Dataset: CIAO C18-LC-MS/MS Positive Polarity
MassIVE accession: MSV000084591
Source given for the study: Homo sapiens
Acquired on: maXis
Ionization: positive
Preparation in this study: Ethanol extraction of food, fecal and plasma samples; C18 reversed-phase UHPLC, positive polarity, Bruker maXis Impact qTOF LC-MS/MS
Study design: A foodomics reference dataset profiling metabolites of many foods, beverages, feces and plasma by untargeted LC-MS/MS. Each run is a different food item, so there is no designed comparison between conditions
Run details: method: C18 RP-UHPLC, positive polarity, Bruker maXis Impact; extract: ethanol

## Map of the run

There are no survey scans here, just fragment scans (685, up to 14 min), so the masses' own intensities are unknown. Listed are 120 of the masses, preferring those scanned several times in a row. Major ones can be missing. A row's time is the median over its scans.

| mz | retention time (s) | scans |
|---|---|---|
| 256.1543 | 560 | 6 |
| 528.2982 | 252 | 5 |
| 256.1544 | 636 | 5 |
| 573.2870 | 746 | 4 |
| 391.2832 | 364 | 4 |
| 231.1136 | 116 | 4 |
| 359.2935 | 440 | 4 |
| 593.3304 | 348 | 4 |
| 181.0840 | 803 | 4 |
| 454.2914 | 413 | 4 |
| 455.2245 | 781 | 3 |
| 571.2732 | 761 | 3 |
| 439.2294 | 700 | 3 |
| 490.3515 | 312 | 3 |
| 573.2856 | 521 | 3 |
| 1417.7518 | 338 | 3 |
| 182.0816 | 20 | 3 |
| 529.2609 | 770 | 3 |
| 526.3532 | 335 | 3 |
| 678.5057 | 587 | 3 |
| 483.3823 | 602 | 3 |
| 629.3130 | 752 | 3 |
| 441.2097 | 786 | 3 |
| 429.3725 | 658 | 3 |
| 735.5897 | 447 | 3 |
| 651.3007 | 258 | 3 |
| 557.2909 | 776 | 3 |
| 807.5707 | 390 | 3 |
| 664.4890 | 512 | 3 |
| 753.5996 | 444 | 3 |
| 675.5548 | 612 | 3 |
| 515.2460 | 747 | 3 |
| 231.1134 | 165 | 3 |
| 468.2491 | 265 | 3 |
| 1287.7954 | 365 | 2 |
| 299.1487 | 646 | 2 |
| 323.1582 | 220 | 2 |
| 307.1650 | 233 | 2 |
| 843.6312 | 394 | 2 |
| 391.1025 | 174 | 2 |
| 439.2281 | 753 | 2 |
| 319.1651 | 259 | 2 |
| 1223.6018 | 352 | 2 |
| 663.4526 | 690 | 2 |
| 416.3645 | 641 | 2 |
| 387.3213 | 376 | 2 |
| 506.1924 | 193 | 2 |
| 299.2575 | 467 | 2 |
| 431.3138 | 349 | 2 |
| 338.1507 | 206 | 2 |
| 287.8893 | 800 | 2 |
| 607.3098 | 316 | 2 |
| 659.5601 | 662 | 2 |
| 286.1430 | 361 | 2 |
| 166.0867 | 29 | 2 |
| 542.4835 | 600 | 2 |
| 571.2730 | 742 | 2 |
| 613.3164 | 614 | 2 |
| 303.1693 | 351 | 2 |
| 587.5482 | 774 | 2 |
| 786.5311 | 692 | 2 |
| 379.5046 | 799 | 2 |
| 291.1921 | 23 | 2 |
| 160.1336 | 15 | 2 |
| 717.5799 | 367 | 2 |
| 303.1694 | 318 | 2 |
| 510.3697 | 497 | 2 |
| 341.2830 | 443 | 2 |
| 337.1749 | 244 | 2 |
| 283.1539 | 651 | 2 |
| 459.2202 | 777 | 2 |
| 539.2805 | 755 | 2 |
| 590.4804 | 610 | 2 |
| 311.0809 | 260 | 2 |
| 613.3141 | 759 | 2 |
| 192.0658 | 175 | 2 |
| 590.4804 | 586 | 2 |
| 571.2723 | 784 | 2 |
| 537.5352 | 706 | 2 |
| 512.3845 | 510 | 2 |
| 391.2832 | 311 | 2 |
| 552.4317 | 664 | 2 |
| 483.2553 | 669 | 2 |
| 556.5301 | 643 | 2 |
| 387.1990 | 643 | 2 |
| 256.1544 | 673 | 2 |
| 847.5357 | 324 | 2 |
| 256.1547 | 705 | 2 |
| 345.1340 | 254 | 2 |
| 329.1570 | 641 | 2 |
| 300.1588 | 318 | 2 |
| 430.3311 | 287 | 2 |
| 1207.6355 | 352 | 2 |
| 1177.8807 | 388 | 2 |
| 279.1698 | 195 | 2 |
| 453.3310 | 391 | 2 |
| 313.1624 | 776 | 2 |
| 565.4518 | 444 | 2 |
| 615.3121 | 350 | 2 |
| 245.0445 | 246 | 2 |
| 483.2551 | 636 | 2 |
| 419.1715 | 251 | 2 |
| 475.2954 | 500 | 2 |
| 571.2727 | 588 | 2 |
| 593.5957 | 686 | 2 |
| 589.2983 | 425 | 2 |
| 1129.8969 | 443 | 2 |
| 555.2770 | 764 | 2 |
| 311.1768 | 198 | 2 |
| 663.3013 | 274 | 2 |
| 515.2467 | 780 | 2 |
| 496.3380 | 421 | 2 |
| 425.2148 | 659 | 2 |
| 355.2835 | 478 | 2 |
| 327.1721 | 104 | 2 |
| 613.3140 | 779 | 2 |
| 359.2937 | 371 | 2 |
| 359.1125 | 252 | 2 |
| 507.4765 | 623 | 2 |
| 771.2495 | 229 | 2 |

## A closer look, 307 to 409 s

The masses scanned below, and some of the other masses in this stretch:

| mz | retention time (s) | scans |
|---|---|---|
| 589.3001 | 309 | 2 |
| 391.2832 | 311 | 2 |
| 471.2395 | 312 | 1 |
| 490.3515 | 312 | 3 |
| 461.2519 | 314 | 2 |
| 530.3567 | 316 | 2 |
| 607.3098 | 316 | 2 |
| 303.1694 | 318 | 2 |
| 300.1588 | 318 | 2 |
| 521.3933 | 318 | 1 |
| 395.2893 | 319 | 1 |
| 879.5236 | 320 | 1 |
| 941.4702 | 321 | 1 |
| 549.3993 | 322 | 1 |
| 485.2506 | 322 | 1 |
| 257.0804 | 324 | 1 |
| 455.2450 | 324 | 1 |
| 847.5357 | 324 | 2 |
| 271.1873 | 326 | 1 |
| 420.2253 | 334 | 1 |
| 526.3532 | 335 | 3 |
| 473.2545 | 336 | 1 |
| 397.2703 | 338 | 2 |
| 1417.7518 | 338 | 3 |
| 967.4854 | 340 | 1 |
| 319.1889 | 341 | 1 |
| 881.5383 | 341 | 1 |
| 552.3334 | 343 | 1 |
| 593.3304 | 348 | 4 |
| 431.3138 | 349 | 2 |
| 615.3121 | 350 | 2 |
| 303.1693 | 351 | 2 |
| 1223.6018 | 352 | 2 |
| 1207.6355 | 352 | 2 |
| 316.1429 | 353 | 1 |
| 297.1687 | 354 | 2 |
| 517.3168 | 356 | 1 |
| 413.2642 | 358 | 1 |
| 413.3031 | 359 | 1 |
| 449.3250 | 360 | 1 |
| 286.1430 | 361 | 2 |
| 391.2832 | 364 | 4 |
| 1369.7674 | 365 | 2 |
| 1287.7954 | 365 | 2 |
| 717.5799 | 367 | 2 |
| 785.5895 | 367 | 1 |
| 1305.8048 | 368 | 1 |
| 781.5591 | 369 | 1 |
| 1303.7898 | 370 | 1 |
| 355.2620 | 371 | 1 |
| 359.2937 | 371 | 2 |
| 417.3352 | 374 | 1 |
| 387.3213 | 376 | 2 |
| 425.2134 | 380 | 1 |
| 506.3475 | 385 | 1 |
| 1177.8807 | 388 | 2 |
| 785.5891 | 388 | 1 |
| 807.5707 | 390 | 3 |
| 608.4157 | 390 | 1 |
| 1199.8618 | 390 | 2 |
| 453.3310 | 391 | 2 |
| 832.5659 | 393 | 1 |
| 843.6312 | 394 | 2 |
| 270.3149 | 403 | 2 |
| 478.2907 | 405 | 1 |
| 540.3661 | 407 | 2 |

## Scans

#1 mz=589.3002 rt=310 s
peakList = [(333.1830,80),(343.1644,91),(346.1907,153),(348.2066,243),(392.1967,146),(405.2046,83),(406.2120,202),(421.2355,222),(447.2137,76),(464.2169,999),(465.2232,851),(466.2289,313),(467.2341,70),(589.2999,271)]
Ion C33H41N4O6+, likely [M+H]+ of C33H40N4O6; structure open. Class: Tetrapyrroles and derivatives.
Candidates for C33H40N4O6 [M+H]+, with the chance of each: 13% CC=C1C(=CC2=NC(=Cc3[nH]c(CC4NC(=O)C(CC)=C4C)c(C)c3CCC(=O)O)C(CCC(=O)O)=C2C)NC(=O)C1C (in silico); 87% something else
Annotated peaks: 343.1644: C19H23N2O4+; 346.1907: C22H24N3O+; 348.2066: C22H26N3O+; 392.1967: C23H26N3O3+; 406.2120: C24H28N3O3+; 464.2169: C26H30N3O5+; 465.2232: C26H31N3O5+•; 589.2999: C33H41N4O6+ precursor

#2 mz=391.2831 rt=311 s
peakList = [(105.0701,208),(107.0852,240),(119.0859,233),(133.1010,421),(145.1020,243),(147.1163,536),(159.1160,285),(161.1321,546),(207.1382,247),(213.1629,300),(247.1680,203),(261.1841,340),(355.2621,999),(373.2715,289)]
Ion C24H39O4+, likely [M+H]+ of C24H38O4; structure open. Class: Steroids and steroid derivatives.
Candidates, with the chance of each: 16% CC(CCC(=O)O)C1CCC2C3CC(=O)C4CC(O)CCC4(C)C3CCC12C as [M+H]+; 6% 3beta,7beta-Dihydroxychol-5-en-24-oic Acid, CC(CCC(=O)O)C1CCC2C3C(O)C=C4CC(O)CCC4(C)C3CCC12C as [M+H]+; 4% Muricholic acid, CC(CCC(=O)O)C1CCC2C3C(O)C(O)C4CC(O)CCC4(C)C3CCC12C as [M+H-H2O]+; 4% 12alpha-hydroxy-3-oxo-5beta-cholan-24-oate, CC(CCC(=O)O)C1CCC2C3CCC4CC(=O)CCC4(C)C3CC(O)C12C as [M+H]+; 70% something else
Annotated peaks: 105.0701: C8H9+; 107.0852: C8H11+; 119.0859: C9H11+; 133.1010: C10H13+; 145.1020: C11H13+; 147.1163: C11H15+; 159.1160: C12H15+; 161.1321: C12H17+; 207.1382: C13H19O2+; 213.1629: C16H21+; 247.1680: C16H23O2+; 261.1841: C17H25O2+; 355.2621: C24H35O2+; 373.2715: C24H37O3+

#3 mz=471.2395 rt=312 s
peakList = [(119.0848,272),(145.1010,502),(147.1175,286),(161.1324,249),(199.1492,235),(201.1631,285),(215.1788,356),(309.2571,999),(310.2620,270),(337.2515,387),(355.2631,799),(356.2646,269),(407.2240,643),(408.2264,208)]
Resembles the [M+H-H2O]+ spectrum of 6a,12a-Dihydroxylithocholic acid (CC(CCC(=O)O)C1CCC2C3CC(O)C4CC(O)CCC4(C)C3CC(O)C12C, m/z 391.2843); the precursor differs by +O3S. Ion formula C24H39O7S+. The formula is firmer than the structure.
Annotated peaks: 119.0848: C9H11+; 145.1010: C11H13+; 147.1175: C11H15+; 161.1324: C12H17+; 199.1492: C15H19+; 201.1631: C15H21+; 215.1788: C16H23+; 309.2571: C23H33+; 407.2240: C23H35O4S+

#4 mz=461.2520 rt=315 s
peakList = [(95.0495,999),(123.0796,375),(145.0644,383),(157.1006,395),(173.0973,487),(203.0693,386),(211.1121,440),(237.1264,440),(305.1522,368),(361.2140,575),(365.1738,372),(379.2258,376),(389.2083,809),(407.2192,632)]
Ion C26H37O7+, likely [M+H]+ of C26H36O7; structure open.
Annotated peaks: 95.0495: C6H7O+; 145.0644: C10H9O+; 157.1006: C12H13+; 173.0973: C12H13O+; 203.0693: C12H11O3+; 211.1121: C15H15O+; 237.1264: C17H17O+; 361.2140: C25H29O2+; 365.1738: C23H25O4+; 379.2258: C25H31O3+; 407.2192: C26H31O4+

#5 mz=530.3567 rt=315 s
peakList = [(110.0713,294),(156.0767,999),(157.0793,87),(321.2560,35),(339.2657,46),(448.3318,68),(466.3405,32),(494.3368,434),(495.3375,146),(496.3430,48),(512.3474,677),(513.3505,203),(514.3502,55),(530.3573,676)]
[M+H]+ of His-DCA (C30H47N3O5); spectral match. CC(CCC(=O)NC(Cc1c[nH]cn1)C(=O)O)C1CCC2C3CCC4CC(O)CCC4(C)C3CC(O)C12C The isomer His-CDCA (CC(CCC(=O)NC(Cc1c[nH]cn1)C(=O)O)C1CCC2C3C(O)CC4CC(O)CCC4(C)C3CCC12C) fits about as well.
Annotated peaks: 110.0713: C5H8N3+; 156.0767: C6H10N3O2+; 339.2657: C19H35N2O3+; 448.3318: C29H42N3O+; 494.3368: C30H44N3O3+; 512.3474: C30H46N3O4+; 530.3573: C30H48N3O5+ precursor

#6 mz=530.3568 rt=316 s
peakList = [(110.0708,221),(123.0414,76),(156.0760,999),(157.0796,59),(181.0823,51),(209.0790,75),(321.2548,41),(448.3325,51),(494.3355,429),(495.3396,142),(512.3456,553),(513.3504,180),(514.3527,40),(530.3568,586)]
Tentatively His-CDCA, CC(CCC(=O)NC(Cc1cnc[nH]1)C(=O)O)C1CCC2C3C(O)CC4CC(O)CCC4(C)C3CCC12C or a related isomer (C30H47N3O5, [M+H]+).
Annotated peaks: 110.0708: C5H8N3+; 156.0760: C6H10N3O2+; 181.0823: C5H13N2O5+; 321.2548: C19H33N2O2+; 448.3325: C29H42N3O+; 494.3355: C30H44N3O3+; 512.3456: C30H46N3O4+; 530.3568: C30H48N3O5+ precursor

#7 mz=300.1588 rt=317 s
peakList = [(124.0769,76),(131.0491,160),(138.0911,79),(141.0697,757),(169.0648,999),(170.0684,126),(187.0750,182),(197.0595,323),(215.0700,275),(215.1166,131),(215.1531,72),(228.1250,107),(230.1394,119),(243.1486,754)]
Ion formula probably C18H22NO3+.
Annotated peaks: 131.0491: C9H7O+; 138.0911: C8H12NO+; 141.0697: C11H9+; 169.0648: C12H9O+; 187.0750: C12H11O2+; 197.0595: C13H9O2+; 215.0700: C13H11O3+

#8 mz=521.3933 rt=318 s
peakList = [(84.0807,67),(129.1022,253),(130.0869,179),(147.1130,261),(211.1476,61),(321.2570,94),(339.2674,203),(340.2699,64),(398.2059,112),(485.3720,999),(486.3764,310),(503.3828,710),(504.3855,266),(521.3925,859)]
[M+H]+ of Lys-DCA (C30H52N2O5); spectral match. CC(CCC(=O)NC(CCCCN)C(=O)O)C1CCC2C3CCC4CC(O)CCC4(C)C3CC(O)C12C Ambiguous: Lys-CDCA (CC(CCC(=O)NC(CCCCN)C(=O)O)C1CCC2C3C(O)CC4CC(O)CCC4(C)C3CCC12C) fits too.
Annotated peaks: 84.0807: C5H10N+; 129.1022: C6H13N2O+; 130.0869: C6H12NO2+; 147.1130: C6H15N2O2+; 211.1476: C16H19+; 485.3720: C30H49N2O3+; 503.3828: C30H51N2O4+; 521.3925: C30H53N2O5+ precursor

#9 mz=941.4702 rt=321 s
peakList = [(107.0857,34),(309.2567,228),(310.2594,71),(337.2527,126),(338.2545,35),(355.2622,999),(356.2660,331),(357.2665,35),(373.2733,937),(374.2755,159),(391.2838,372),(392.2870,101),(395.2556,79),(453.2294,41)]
The ion is C48H77O14S2+.
Candidates for C24H38O7S [2M+H]+, with the chance of each: 18% CC(CCC(=O)O)C1CCC2C3CCC4CC(OS(=O)(=O)O)CCC4(C)C3CC(=O)C12C (in silico); 82% something else
Annotated peaks: 309.2567: C23H33+; 337.2527: C24H33O+; 355.2622: C24H35O2+; 373.2733: C24H37O3+; 391.2838: C24H39O4+; 395.2556: C26H35O3+

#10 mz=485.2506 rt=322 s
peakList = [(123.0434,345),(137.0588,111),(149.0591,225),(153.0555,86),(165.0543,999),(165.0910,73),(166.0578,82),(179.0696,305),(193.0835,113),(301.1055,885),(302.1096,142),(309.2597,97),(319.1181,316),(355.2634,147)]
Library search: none. Formula: undetermined. Fragments with one fitting formula: 153.0555 C8H9O3+.

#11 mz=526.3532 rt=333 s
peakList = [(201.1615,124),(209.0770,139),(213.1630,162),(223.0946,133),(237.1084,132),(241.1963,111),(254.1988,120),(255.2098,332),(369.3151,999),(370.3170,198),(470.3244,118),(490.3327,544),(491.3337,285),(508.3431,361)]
Ion C29H52NO5S+, likely [M+H]+ of C29H51NO5S; structure open. Class: Steroids and steroid derivatives. This scan alone may not settle the call.
Annotated peaks: 213.1630: C16H21+; 241.1963: C18H25+; 255.2098: C19H27+; 369.3151: C26H41O+; 490.3327: C29H48NO3S+; 508.3431: C29H50NO4S+

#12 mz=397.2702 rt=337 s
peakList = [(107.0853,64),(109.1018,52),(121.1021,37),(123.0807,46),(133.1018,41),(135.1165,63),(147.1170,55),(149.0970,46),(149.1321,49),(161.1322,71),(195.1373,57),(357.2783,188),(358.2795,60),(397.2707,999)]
Ion formula probably C24H38NaO3+. Another ion of the same compound would help confirm this.
Annotated peaks: 107.0853: C8H11+; 109.1018: C8H13+; 133.1018: C10H13+; 135.1165: C10H15+; 147.1170: C11H15+; 149.0970: C10H13O+; 149.1321: C11H17+; 161.1322: C12H17+; 195.1373: C12H19O2+; 397.2707: C24H38NaO3+ precursor

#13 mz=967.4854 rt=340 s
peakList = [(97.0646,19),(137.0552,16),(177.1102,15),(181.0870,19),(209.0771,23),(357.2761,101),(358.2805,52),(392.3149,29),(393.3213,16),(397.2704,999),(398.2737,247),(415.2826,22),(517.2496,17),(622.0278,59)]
The ion is C48H80NaO14S2+. Class: Steroids and steroid derivatives.
Annotated peaks: 357.2761: C22H38NaO2+; 397.2704: C24H38NaO3+

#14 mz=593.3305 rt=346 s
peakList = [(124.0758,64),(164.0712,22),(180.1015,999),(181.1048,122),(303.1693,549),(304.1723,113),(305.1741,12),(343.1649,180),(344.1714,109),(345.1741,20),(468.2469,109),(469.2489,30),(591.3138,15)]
Tentatively Urobilinogen, CCC1=C(C)C(Cc2[nH]c(Cc3[nH]c(CC4NC(=O)C(C)=C4CC)c(C)c3CCC(=O)O)c(CCC(=O)O)c2C)NC1=O (C33H44N4O6, [M+H]+). Class: Tetrapyrroles and derivatives.
Candidates for C33H44N4O6 [M+H]+, with the chance of each: 69% Urobilinogen, CCC1=C(C)C(Cc2[nH]c(Cc3[nH]c(CC4NC(=O)C(C)=C4CC)c(C)c3CCC(=O)O)c(CCC(=O)O)c2C)NC1=O; 6% CCC1=C(C)C(Cc2[nH]c(Cc3[nH]c(CC4NC(=O)C(CC)=C4C)c(C)c3CCC(=O)O)c(CCC(=O)O)c2C)NC1=O; 25% something else
Annotated peaks: 124.0758: C7H10NO+; 180.1015: C10H14NO2+; 303.1693: C17H23N2O3+; 343.1649: C19H23N2O4+; 468.2469: C26H34N3O5+

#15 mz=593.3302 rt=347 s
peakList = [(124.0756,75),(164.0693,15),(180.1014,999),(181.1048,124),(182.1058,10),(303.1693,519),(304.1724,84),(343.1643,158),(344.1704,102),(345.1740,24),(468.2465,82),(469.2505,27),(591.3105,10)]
Tentatively Urobilinogen, CCC1=C(C)C(Cc2[nH]c(Cc3[nH]c(CC4NC(=O)C(C)=C4CC)c(C)c3CCC(=O)O)c(CCC(=O)O)c2C)NC1=O (C33H44N4O6, [M+H]+). Class: Tetrapyrroles and derivatives.
Candidates for C33H44N4O6 [M+H]+, with the chance of each: 69% Urobilinogen, CCC1=C(C)C(Cc2[nH]c(Cc3[nH]c(CC4NC(=O)C(C)=C4CC)c(C)c3CCC(=O)O)c(CCC(=O)O)c2C)NC1=O; 6% CCC1=C(C)C(Cc2[nH]c(Cc3[nH]c(CC4NC(=O)C(CC)=C4C)c(C)c3CCC(=O)O)c(CCC(=O)O)c2C)NC1=O; 25% something else
Annotated peaks: 124.0756: C7H10NO+; 180.1014: C10H14NO2+; 303.1693: C17H23N2O3+; 343.1643: C19H23N2O4+; 344.1704: C14H24N4O6+•; 468.2465: C26H34N3O5+

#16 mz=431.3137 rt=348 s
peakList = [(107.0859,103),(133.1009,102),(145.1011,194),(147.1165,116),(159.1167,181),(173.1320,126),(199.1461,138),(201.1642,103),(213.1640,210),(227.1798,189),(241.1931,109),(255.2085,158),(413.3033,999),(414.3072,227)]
Level 2: C27H46O6 | [M+H-2H2O]+ | CC(CCCC(CO)C(=O)O)C1CCC2C3C(O)CC4CC(O)CCC4(C)C3CC(O)C12C A positional isomer or stereoisomer could give the same spectrum.
Annotated peaks: 107.0859: C8H11+; 133.1009: C10H13+; 145.1011: C11H13+; 147.1165: C11H15+; 159.1167: C12H15+; 173.1320: C13H17+; 201.1642: C15H21+; 213.1640: C16H21+; 227.1798: C17H23+; 413.3033: C27H41O3+

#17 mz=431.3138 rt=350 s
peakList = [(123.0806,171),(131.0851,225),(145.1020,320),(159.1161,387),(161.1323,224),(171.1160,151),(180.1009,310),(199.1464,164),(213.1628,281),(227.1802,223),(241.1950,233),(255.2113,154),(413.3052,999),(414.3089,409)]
Likely CC(CCCC(CO)C(=O)O)C1CCC2C3C(O)CC4CC(O)CCC4(C)C3CC(O)C12C or a close isomer (C27H46O6, [M+H-2H2O]+). Class: Steroids and steroid derivatives.
Candidates for C27H46O6 [M+H-2H2O]+, with the chance of each: 30% CC(CCCC(CO)C(=O)O)C1CCC2C3C(O)CC4CC(O)CCC4(C)C3CC(O)C12C; 7% CC(CCC(O)C(C)C(=O)O)C1CCC2C3C(O)CC4CC(O)CCC4(C)C3CC(O)C12C; 4% CC(CC(O)CC(C)C1CCC2C3C(O)CC4CC(O)CCC4(C)C3CC(O)C12C)C(=O)O; 59% something else
Annotated peaks: 131.0851: C10H11+; 145.1020: C11H13+; 159.1161: C12H15+; 161.1323: C12H17+; 171.1160: C13H15+; 213.1628: C16H21+; 227.1802: C17H23+; 241.1950: C18H25+; 255.2113: C19H27+; 413.3052: C27H41O3+

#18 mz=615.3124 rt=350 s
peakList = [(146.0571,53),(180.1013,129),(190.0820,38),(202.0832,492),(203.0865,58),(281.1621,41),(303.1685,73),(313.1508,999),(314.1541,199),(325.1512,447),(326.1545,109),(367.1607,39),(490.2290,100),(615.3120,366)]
Elutes with scan 14, and together they fit one molecule, C33H44N4O6, as [M+H]+ there and [M+Na]+ here. [M+Na]+ of C33H44N4O6, probably Urobilinogen, CCC1=C(C)C(Cc2[nH]c(Cc3[nH]c(CC4NC(=O)C(C)=C4CC)c(C)c3CCC(=O)O)c(CCC(=O)O)c2C)NC1=O. Class: Tetrapyrroles and derivatives.
Candidates for C33H44N4O6 [M+Na]+, with the chance of each: 71% Urobilinogen, CCC1=C(C)C(Cc2[nH]c(Cc3[nH]c(CC4NC(=O)C(C)=C4CC)c(C)c3CCC(=O)O)c(CCC(=O)O)c2C)NC1=O; 8% CCC1=C(C)C(Cc2[nH]c(Cc3[nH]c(CC4NC(=O)C(CC)=C4C)c(C)c3CCC(=O)O)c(CCC(=O)O)c2C)NC1=O; 21% something else
Annotated peaks: 180.1013: C10H14NO2+; 490.2290: C26H33N3NaO5+; 615.3120: C33H44N4NaO6+ precursor

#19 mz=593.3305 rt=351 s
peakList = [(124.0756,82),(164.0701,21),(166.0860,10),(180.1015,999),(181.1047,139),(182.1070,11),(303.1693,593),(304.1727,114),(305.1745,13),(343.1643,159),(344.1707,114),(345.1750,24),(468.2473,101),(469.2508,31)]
Comes out with scan 18, and together they fit one molecule, C33H44N4O6, as [M+Na]+ there and [M+H]+ here. Tentatively Urobilinogen, CCC1=C(C)C(Cc2[nH]c(Cc3[nH]c(CC4NC(=O)C(C)=C4CC)c(C)c3CCC(=O)O)c(CCC(=O)O)c2C)NC1=O (C33H44N4O6, [M+H]+). Class: Tetrapyrroles and derivatives.
Candidates for C33H44N4O6 [M+H]+, with the chance of each: 69% Urobilinogen, CCC1=C(C)C(Cc2[nH]c(Cc3[nH]c(CC4NC(=O)C(C)=C4CC)c(C)c3CCC(=O)O)c(CCC(=O)O)c2C)NC1=O; 6% CCC1=C(C)C(Cc2[nH]c(Cc3[nH]c(CC4NC(=O)C(CC)=C4C)c(C)c3CCC(=O)O)c(CCC(=O)O)c2C)NC1=O; 25% something else
Annotated peaks: 124.0756: C7H10NO+; 180.1015: C10H14NO2+; 303.1693: C17H23N2O3+; 343.1643: C19H23N2O4+; 344.1707: C14H24N4O6+•; 468.2473: C26H34N3O5+

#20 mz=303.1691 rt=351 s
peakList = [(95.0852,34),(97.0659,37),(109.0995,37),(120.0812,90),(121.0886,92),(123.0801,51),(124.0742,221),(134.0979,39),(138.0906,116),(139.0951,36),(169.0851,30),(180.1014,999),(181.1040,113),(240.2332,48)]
Ion formula probably C17H23N2O3+.
Annotated peaks: 120.0812: C8H10N+; 138.0906: C8H12NO+; 180.1014: C10H14NO2+

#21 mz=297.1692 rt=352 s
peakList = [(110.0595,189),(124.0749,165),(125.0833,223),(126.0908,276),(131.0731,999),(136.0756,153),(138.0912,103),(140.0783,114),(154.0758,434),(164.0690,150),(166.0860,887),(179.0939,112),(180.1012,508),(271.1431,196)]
Ion formula probably C16H25O5+. The call may need more than this one scan. Some main peaks are unassigned, so the spectrum may be mixed.

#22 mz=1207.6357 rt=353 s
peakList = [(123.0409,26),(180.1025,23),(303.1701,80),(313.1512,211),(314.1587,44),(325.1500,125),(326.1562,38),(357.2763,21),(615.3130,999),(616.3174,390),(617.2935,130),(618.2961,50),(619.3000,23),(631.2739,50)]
Elutes with scan 18, and together they fit one molecule, C33H44N4O6, as [M+Na]+ there and [2M+Na]+ here. The ion is then C66H88N8NaO12+.

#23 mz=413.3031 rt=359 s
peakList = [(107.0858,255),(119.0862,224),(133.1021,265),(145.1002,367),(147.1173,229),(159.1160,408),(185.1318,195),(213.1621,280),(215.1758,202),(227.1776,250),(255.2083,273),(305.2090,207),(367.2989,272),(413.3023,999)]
The ion is C27H41O3+. Class: Steroids and steroid derivatives.
Annotated peaks: 107.0858: C8H11+; 119.0862: C9H11+; 133.1021: C10H13+; 145.1002: C11H13+; 147.1173: C11H15+; 159.1160: C12H15+; 185.1318: C14H17+; 367.2989: C26H39O+; 413.3023: C27H41O3+ precursor

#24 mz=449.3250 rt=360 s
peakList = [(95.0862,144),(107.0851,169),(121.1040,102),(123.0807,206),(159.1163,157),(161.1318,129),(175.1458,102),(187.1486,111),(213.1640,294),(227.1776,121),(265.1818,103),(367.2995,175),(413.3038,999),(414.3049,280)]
The ion is C27H45O5+.
Annotated peaks: 95.0862: C7H11+; 107.0851: C8H11+; 159.1163: C12H15+; 161.1318: C12H17+; 187.1486: C14H19+; 213.1640: C16H21+; 265.1818: C16H25O3+; 367.2995: C26H39O+; 413.3038: C27H41O3+

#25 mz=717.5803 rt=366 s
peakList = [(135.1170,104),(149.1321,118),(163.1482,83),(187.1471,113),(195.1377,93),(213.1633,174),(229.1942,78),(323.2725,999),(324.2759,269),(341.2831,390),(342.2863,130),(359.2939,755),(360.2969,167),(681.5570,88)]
Possibly a dimer of the ion at 359.2939. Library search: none. Formula: undetermined. Fragments with one fitting formula: 163.1482 C12H19+, 149.1321 C11H17+, 135.1170 C10H15+.

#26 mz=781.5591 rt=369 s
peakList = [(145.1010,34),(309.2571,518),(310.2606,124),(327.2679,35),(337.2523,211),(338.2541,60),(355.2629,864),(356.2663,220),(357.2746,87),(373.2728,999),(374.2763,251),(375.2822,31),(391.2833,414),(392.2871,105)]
The ion is C48H77O8+. Class: Steroids and steroid derivatives.
Annotated peaks: 309.2571: C23H33+; 337.2523: C24H33O+; 355.2629: C24H35O2+; 373.2728: C24H37O3+; 391.2833: C24H39O4+

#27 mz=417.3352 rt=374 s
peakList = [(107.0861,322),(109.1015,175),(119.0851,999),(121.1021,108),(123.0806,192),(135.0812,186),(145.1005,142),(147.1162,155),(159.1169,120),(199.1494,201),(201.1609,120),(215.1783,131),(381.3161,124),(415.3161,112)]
The ion is C27H45O3+. Class: Steroids and steroid derivatives.
Annotated peaks: 107.0861: C8H11+; 109.1015: C8H13+; 119.0851: C9H11+; 135.0812: C9H11O+; 145.1005: C11H13+; 147.1162: C11H15+; 159.1169: C12H15+; 199.1494: C15H19+; 215.1783: C16H23+; 381.3161: C27H41O+

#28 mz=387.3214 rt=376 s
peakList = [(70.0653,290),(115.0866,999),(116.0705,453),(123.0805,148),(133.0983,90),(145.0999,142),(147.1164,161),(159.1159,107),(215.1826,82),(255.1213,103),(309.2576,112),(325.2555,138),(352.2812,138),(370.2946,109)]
Tentatively 3-hydroxyhexadecanoyl ornithine, CCCCCCCCCCCCCC(O)CC(=O)NC(CCCN)C(=O)O or a related isomer (C21H42N2O4, [M+H]+).
Annotated peaks: 70.0653: C4H8N+; 115.0866: C5H11N2O+; 116.0705: C5H10NO2+; 133.0983: C5H13N2O2+; 147.1164: C11H15+; 159.1159: C12H15+; 370.2946: C21H40NO4+

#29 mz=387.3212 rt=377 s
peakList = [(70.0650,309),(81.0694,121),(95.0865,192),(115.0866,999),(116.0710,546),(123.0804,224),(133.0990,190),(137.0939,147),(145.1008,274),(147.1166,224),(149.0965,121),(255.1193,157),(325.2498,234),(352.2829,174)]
Ion formula probably C21H43N2O4+.
Annotated peaks: 70.0650: C4H8N+; 81.0694: C6H9+; 95.0865: C7H11+; 115.0866: C5H11N2O+; 116.0710: C5H10NO2+; 145.1008: C11H13+; 147.1166: C11H15+; 149.0965: C10H13O+; 325.2498: C18H33N2O3+; 352.2829: C21H38NO3+

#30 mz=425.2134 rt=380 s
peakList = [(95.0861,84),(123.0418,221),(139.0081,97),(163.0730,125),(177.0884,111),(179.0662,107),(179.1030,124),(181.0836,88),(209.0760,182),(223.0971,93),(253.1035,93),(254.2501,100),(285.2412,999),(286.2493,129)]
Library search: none. Formula: undetermined. Fragments with one fitting formula: 95.0861 C7H11+.

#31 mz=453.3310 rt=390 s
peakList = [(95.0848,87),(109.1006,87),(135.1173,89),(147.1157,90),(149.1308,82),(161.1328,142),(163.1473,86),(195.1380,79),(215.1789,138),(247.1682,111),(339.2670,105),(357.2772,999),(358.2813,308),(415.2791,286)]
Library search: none. Candidate ion formulas, none certain: C25H45N2O5+, score 0.40. Fragments with one fitting formula: 161.1328 C12H17+, 135.1173 C10H15+, 109.1006 C8H13+.

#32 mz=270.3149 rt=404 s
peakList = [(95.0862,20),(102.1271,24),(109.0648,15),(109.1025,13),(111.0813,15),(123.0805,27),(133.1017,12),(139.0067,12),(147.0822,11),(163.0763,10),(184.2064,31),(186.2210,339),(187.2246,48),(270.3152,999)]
The ion is C18H40N+. Class: Organonitrogen compounds. This scan alone may not settle the call.
Annotated peaks: 102.1271: C6H16N+; 184.2064: C12H26N+; 186.2210: C12H28N+; 270.3152: C18H40N+ precursor

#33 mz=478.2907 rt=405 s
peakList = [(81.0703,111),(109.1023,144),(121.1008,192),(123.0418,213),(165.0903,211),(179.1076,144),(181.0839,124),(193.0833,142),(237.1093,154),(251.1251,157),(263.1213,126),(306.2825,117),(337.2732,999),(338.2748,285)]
lysophosphatidylethanolamine; LPE 18:2; C23H44NO7P; [M+H]+. The chain is known only by its carbons and double bonds.
Annotated peaks: 81.0703: C6H9+; 109.1023: C8H13+; 165.0903: C10H13O2+; 179.1076: C11H15O2+; 337.2732: C21H37O3+

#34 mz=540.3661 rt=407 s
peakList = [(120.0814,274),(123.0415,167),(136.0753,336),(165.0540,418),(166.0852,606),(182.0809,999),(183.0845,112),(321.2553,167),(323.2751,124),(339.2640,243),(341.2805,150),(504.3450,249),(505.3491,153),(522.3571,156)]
Tentatively tyrosinolithocholic acid, CC(CCC(=O)NC(Cc1ccc(O)cc1)C(=O)O)C1CCC2C3CCC4CC(O)CCC4(C)C3CCC12C or a related isomer (C33H49NO5, [M+H]+). Class: Steroids and steroid derivatives.
Candidates for C33H49NO5 [M+H]+, with the chance of each: 32% tyrosinolithocholic acid, CC(CCC(=O)NC(Cc1ccc(O)cc1)C(=O)O)C1CCC2C3CCC4CC(O)CCC4(C)C3CCC12C; 4% CC(CCC(=O)NC(Cc1ccc(O)cc1)C(=O)O)C1CCC2C3C(O)CC4CCCCC4(C)C3CCC12C (in silico); 64% something else
Annotated peaks: 120.0814: C8H10N+; 136.0753: C8H10NO+; 165.0540: C9H9O3+; 166.0852: C9H12NO2+; 182.0809: C9H12NO3+; 323.2751: C24H35+; 504.3450: C33H46NO3+; 522.3571: C33H48NO4+

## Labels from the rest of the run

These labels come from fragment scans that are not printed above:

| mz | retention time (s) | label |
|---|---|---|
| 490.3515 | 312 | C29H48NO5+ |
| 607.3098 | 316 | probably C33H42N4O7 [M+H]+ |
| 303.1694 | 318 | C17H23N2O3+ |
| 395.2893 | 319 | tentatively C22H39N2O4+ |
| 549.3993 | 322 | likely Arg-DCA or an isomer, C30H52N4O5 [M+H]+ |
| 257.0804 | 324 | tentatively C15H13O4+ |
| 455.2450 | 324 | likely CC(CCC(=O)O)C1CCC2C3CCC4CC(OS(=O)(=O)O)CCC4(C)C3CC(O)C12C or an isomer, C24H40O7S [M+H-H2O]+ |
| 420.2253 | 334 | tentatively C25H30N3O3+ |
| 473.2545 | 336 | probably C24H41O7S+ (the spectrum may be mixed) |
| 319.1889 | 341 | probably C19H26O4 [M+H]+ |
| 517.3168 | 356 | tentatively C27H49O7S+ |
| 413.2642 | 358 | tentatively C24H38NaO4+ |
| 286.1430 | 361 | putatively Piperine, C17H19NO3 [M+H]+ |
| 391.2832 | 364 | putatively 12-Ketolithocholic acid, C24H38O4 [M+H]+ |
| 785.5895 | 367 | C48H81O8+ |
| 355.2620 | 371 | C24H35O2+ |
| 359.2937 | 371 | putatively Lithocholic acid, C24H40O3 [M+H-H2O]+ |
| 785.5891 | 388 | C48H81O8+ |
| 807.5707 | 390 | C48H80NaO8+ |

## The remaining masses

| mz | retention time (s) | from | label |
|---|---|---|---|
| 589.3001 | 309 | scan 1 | probably C33H40N4O6 [M+H]+ |
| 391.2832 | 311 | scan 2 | probably C24H38O4 [M+H]+ |
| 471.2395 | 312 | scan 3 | C24H39O7S+ |
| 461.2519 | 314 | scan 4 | probably C26H36O7 [M+H]+ |
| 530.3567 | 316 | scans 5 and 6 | putatively His-DCA or an isomer, C30H47N3O5 [M+H]+ |
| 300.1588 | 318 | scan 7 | tentatively C18H22NO3+ |
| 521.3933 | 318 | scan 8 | putatively Lys-DCA or an isomer, C30H52N2O5 [M+H]+ |
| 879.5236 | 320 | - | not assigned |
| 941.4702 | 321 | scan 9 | C48H77O14S2+ |
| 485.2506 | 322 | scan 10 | not assigned |
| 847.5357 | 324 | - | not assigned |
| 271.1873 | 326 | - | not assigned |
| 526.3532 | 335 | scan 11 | probably C29H51NO5S [M+H]+ |
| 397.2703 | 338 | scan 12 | tentatively C24H38NaO3+ |
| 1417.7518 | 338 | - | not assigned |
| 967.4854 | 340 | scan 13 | C48H80NaO14S2+ |
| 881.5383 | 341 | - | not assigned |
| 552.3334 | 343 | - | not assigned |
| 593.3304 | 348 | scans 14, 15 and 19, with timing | probably [M+H]+ of the molecule that gives 615.3121 (likely Urobilinogen) |
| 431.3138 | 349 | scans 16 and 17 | putatively CC(CCCC(CO)C(=O)O)C1CCC2C3C(O)CC4CC(O)CCC4(C)C3CC(O)C12C, C27H46O6 [M+H-2H2O]+ |
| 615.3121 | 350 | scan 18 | likely Urobilinogen, C33H44N4O6 [M+Na]+ |
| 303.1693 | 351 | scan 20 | tentatively C17H23N2O3+ |
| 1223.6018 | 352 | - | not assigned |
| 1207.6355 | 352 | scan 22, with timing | probably [2M+Na]+ of the molecule that gives 615.3121 (likely Urobilinogen) |
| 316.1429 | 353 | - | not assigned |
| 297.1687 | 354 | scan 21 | tentatively C16H25O5+ (the spectrum may be mixed) |
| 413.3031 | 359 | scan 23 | C27H41O3+ |
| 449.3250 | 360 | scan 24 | C27H45O5+ |
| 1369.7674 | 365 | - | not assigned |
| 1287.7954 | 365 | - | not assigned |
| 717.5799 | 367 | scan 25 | not assigned |
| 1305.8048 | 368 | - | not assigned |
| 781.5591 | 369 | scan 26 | C48H77O8+ |
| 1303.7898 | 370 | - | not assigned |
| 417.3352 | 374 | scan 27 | C27H45O3+ |
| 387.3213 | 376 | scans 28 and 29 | tentatively 3-hydroxyhexadecanoyl ornithine or an isomer, C21H42N2O4 [M+H]+ |
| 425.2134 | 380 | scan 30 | not assigned |
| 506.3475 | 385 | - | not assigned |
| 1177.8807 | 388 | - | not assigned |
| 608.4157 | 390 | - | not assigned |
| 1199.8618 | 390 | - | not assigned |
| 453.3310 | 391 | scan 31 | not assigned |
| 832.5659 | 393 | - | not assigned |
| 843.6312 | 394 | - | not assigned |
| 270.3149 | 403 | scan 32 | probably C18H40N+ |
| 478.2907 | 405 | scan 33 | LPE 18:2, C23H44NO7P [M+H]+ |
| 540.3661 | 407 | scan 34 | tentatively tyrosinolithocholic acid or an isomer, C33H49NO5 [M+H]+ |

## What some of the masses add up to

- At 350 s, 3 masses probably come from one molecule, likely Urobilinogen (C33H44N4O6): 615.3121 [M+Na]+, 593.3304 [M+H]+ and 1207.6355 [2M+Na]+.